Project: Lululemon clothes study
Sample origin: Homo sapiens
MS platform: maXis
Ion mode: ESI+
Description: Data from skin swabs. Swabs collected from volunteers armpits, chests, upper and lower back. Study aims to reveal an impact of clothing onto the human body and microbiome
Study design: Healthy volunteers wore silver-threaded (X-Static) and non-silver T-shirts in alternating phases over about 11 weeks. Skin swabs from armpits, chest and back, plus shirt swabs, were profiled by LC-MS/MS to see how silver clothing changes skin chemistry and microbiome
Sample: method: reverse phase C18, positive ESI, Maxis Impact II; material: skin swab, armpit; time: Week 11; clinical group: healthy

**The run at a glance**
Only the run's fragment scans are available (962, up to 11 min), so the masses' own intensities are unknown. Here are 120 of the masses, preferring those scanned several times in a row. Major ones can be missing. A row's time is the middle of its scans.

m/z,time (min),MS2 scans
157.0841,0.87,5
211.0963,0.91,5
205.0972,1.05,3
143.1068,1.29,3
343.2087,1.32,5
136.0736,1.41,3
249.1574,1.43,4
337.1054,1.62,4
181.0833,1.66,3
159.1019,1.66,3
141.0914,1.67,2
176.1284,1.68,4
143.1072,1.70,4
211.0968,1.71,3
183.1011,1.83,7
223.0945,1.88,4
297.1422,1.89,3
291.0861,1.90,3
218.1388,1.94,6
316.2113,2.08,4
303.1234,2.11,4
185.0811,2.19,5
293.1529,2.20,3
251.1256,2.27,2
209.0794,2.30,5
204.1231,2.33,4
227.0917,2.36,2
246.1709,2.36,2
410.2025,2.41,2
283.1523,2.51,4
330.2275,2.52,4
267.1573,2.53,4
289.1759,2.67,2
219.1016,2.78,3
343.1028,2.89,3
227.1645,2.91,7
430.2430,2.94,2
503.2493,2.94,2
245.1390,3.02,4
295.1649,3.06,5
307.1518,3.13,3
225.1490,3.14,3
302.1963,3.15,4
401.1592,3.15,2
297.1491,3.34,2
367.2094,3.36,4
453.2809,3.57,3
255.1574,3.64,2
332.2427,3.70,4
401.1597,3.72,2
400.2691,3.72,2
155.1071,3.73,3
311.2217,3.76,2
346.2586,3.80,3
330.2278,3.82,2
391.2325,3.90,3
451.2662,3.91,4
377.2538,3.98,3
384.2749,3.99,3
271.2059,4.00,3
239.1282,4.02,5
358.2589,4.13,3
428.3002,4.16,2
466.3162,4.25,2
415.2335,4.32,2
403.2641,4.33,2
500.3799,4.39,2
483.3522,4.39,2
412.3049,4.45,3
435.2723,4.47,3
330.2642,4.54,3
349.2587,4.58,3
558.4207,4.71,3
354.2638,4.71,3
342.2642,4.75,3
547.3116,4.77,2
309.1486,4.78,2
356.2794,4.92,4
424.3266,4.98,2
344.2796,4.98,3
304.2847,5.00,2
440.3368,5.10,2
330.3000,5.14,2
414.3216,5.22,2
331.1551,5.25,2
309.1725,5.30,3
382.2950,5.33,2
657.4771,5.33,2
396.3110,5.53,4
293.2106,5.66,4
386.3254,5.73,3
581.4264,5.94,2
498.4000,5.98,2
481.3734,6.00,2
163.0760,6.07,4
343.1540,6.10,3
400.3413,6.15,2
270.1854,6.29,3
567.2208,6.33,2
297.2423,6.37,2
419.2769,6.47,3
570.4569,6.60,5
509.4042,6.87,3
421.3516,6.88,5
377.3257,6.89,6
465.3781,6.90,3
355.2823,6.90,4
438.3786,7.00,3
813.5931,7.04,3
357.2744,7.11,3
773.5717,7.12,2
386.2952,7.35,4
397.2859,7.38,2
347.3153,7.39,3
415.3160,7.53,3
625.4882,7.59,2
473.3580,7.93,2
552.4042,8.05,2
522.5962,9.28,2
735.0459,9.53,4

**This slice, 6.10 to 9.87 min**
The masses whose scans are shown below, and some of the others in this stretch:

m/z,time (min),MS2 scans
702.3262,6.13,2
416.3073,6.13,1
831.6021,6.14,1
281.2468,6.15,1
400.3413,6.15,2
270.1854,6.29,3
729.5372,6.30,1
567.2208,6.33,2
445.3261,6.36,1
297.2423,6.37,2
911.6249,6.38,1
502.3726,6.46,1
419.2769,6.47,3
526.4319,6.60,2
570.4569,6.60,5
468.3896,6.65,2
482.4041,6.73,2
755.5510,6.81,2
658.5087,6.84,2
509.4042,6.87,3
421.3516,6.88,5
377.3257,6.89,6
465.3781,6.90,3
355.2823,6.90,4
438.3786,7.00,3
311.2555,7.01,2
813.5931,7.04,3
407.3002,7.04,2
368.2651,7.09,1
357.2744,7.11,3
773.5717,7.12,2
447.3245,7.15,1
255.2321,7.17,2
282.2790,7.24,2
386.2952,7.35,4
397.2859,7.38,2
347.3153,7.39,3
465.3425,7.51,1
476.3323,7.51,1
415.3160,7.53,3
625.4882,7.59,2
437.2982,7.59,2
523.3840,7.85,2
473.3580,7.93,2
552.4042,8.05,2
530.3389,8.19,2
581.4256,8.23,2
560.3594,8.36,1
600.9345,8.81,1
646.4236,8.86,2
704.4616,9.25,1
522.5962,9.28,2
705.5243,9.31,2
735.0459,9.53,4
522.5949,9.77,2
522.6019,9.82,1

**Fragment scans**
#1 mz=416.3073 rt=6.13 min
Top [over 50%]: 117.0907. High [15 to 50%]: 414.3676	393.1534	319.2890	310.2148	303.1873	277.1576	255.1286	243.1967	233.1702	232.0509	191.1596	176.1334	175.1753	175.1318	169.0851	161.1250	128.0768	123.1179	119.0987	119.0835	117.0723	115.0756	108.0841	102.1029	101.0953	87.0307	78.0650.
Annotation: Low-mass fragments fit 123.1179 C9H15+, 102.1029 C4H12N3+. No formula scored well. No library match.

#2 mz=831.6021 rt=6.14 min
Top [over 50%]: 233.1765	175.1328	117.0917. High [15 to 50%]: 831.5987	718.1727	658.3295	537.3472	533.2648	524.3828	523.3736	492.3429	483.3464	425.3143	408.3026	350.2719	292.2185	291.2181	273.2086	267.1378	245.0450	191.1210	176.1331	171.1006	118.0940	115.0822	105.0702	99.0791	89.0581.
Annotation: Likely CC(O)COC(C)COC(C)COC(C)COC(C)COC(C)COC(C)COC(C)COC(C)COC(C)COC(C)COC(C)COC(C)COC(C)CO (C42H86O15, [M+H]+). Class: Organooxygen compounds. A better scan would help confirm this.
Structure candidates for C42H86O15 [M+H]+, most likely first:
  0.71 CC(O)COC(C)COC(C)COC(C)COC(C)COC(C)COC(C)COC(C)COC(C)COC(C)COC(C)COC(C)COC(C)COC(C)CO
  0.29 not listed

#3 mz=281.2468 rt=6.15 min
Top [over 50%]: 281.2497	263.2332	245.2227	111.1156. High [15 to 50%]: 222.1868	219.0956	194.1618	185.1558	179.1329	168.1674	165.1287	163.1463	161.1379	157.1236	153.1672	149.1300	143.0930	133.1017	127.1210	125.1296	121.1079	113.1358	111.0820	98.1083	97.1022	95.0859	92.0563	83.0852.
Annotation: Ion formula C18H33O2+; adduct and structure open.

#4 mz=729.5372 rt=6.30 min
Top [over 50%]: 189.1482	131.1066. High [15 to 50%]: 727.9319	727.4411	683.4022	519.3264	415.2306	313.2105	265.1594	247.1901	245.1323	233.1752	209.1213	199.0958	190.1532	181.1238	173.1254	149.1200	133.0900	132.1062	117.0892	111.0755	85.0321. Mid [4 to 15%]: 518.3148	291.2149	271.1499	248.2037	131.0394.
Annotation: Ion formula C37H77O13+; adduct and structure open. A better scan would help confirm this.

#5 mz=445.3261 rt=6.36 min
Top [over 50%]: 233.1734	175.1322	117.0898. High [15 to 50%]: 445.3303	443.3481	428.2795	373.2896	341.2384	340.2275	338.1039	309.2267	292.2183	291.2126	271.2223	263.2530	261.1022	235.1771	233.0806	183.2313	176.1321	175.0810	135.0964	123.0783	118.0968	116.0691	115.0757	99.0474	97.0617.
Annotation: Low-mass fragments fit 118.0968 C4H12N3O+, 116.0691 C5H10NO2+. No formula scored well. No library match.

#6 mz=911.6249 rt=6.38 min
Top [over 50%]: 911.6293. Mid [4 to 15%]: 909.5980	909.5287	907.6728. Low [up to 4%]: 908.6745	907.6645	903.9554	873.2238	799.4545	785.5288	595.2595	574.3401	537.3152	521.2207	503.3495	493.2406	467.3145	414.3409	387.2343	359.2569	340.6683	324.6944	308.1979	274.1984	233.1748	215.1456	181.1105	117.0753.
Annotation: Ion formula C45H92NaO16+; adduct and structure open. This ion alone may not settle the call.

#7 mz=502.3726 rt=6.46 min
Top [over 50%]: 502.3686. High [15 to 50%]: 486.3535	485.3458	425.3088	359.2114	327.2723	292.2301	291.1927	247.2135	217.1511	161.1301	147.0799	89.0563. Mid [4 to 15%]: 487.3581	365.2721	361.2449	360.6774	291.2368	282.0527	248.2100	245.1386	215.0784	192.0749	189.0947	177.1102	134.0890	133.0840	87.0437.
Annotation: Losses from the precursor: NH3 to 485.3458. Low-mass fragments fit 87.0437 C4H7O2+. No formula scored well. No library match.

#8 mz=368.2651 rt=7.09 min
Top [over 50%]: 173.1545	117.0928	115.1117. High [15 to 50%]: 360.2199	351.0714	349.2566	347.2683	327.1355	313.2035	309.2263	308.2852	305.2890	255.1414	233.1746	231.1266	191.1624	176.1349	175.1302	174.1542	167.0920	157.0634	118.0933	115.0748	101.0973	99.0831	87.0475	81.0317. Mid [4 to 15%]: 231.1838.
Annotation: Low-mass fragments fit 117.0928 C6H13O2+. Ranked ion formulas (unconfirmed): C17H38NO7+, score 0.12. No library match.

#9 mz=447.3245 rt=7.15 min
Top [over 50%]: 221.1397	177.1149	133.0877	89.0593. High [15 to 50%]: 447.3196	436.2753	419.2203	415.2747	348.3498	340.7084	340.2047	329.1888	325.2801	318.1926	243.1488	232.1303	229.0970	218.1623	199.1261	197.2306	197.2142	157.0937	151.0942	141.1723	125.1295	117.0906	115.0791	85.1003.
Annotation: Low-mass fragments fit 89.0593 C4H9O2+, 85.1003 C6H13+. No formula scored well. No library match.

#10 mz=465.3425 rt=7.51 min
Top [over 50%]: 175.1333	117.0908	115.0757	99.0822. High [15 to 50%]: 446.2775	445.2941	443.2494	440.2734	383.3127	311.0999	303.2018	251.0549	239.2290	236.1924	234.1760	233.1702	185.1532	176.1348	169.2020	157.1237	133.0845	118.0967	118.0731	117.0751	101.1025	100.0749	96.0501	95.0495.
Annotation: Tentative composition C24H49O8+.

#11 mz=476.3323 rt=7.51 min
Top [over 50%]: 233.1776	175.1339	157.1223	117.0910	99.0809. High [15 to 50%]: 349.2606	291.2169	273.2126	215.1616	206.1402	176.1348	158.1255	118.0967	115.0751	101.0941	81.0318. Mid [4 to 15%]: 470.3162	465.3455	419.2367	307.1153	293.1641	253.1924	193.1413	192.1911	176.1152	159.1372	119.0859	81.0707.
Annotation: Low-mass fragments fit 81.0707 C6H9+. Ranked ion formulas (unconfirmed): C23H46N3O7+, score 0.09. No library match.

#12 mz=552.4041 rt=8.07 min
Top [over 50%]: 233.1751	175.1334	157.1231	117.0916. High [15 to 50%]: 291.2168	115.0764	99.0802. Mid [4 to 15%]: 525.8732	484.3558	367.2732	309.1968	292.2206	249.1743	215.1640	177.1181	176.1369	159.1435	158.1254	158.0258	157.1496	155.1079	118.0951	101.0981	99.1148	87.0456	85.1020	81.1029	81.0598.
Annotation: Low-mass fragments fit 101.0981 C6H13O+, 87.0456 C4H7O2+, 85.1020 C6H13+. No formula scored well. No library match.

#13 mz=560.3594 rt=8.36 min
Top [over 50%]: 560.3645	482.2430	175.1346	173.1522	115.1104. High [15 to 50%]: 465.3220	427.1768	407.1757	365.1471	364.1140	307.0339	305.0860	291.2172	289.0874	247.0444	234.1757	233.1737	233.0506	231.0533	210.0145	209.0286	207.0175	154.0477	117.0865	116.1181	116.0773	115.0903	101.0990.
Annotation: Low-mass fragments fit 116.1181 C5H14N3+. Ranked ion formulas (unconfirmed): C32H50NO7+, score 0.14. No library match.

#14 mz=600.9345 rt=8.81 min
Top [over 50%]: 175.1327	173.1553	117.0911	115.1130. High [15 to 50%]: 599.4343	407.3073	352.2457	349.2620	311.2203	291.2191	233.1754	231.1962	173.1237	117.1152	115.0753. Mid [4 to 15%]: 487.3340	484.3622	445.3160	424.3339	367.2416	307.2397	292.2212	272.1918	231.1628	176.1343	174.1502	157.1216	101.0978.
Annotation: Low-mass fragments fit 117.1152 C4H13N4+, 101.0978 C6H13O+. No formula scored well. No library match.

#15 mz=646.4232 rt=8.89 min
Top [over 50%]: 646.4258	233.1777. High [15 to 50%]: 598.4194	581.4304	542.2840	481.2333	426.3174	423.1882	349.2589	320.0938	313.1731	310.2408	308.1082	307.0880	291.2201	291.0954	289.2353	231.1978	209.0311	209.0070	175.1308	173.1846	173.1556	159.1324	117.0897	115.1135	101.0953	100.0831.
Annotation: Losses from the precursor: CH4S to 598.4194. Low-mass fragments fit 173.1556 C10H21O2+, 115.1135 C7H15O+. No formula scored well. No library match.

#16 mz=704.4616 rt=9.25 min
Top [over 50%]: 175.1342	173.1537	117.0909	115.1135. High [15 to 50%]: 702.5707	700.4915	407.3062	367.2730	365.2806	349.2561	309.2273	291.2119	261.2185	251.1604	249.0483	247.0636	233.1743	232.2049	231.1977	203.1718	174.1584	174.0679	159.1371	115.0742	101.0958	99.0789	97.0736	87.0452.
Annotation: Low-mass fragments fit 115.1135 C7H15O+, 87.0452 C4H7O2+. No formula scored well. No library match.

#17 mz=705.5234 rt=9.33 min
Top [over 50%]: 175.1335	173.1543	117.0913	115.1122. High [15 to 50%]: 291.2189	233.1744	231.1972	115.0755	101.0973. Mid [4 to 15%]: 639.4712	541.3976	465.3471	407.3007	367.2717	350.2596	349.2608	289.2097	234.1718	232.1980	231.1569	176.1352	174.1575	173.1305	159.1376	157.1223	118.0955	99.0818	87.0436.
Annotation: Low-mass fragments fit 87.0436 C4H7O2+. No formula scored well. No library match.

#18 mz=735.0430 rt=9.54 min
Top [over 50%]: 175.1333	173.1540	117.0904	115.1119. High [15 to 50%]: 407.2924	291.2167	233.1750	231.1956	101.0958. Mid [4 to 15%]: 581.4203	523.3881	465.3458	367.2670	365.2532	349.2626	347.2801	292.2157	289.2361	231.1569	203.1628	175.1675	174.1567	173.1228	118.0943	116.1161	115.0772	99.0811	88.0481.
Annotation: Low-mass fragments fit 115.0772 C6H11O2+. No formula scored well. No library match.

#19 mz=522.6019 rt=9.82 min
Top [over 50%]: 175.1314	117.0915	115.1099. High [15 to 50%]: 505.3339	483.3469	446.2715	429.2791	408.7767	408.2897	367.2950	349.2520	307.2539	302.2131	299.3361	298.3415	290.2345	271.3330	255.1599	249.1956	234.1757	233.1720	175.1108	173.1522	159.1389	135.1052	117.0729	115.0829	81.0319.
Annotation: Tentative composition C36H76N+. A better scan would help confirm this. Some main peaks are unassigned, so the spectrum may be mixed.

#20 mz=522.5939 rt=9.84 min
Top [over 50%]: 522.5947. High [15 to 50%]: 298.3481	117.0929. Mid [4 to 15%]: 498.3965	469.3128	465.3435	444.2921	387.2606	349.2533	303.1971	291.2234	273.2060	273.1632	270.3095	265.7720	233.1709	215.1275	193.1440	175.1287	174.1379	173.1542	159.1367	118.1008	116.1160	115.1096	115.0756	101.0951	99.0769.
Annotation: Tentative composition C36H76N+. A better scan would help confirm this.

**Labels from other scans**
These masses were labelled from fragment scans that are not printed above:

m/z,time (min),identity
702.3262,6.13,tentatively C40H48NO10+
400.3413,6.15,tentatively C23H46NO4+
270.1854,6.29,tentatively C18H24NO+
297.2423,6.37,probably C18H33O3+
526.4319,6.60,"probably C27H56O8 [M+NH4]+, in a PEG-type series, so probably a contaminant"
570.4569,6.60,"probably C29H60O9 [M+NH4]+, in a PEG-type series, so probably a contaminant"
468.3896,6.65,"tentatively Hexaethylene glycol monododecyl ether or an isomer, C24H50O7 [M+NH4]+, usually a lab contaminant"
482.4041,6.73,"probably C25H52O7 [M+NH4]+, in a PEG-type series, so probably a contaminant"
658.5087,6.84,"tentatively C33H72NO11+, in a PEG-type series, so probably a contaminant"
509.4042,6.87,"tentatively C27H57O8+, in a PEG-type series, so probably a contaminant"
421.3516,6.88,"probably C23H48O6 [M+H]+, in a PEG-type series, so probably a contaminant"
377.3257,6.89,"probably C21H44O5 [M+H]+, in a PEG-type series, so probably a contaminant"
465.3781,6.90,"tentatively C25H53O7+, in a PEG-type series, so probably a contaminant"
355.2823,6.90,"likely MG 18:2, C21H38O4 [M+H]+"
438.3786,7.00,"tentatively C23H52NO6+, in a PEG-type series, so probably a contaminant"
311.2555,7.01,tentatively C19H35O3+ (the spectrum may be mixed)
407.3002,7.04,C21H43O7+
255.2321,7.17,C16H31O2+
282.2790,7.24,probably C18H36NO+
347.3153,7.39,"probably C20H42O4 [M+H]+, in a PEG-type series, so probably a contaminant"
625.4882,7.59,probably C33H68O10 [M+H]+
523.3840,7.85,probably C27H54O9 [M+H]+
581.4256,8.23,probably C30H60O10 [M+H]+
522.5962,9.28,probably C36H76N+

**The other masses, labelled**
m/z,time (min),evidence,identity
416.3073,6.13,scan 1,not assigned
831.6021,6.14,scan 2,"likely CC(O)COC(C)COC(C)COC(C)COC(C)COC(C)COC(C)COC(C)COC(C)COC(C)COC(C)COC(C)COC(C)COC(C)CO, C42H86O15 [M+H]+, usually a lab contaminant"
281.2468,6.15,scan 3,probably C18H33O2+
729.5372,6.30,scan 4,probably C37H77O13+
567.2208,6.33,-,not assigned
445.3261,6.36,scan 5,not assigned
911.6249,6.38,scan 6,probably C45H92NaO16+
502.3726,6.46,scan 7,not assigned
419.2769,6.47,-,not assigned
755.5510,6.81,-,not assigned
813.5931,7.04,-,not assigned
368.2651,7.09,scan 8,not assigned
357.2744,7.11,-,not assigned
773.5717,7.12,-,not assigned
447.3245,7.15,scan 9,not assigned
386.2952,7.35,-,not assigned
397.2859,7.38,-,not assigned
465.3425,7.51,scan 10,tentatively C24H49O8+
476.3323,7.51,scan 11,not assigned
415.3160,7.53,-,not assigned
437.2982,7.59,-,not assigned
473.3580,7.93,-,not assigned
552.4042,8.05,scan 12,not assigned
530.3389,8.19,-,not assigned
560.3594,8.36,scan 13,not assigned
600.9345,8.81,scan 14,not assigned
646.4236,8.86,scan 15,not assigned
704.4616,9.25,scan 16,not assigned
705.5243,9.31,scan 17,not assigned
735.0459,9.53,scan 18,not assigned
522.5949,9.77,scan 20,tentatively C36H76N+
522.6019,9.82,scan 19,tentatively C36H76N+ (the spectrum may be mixed)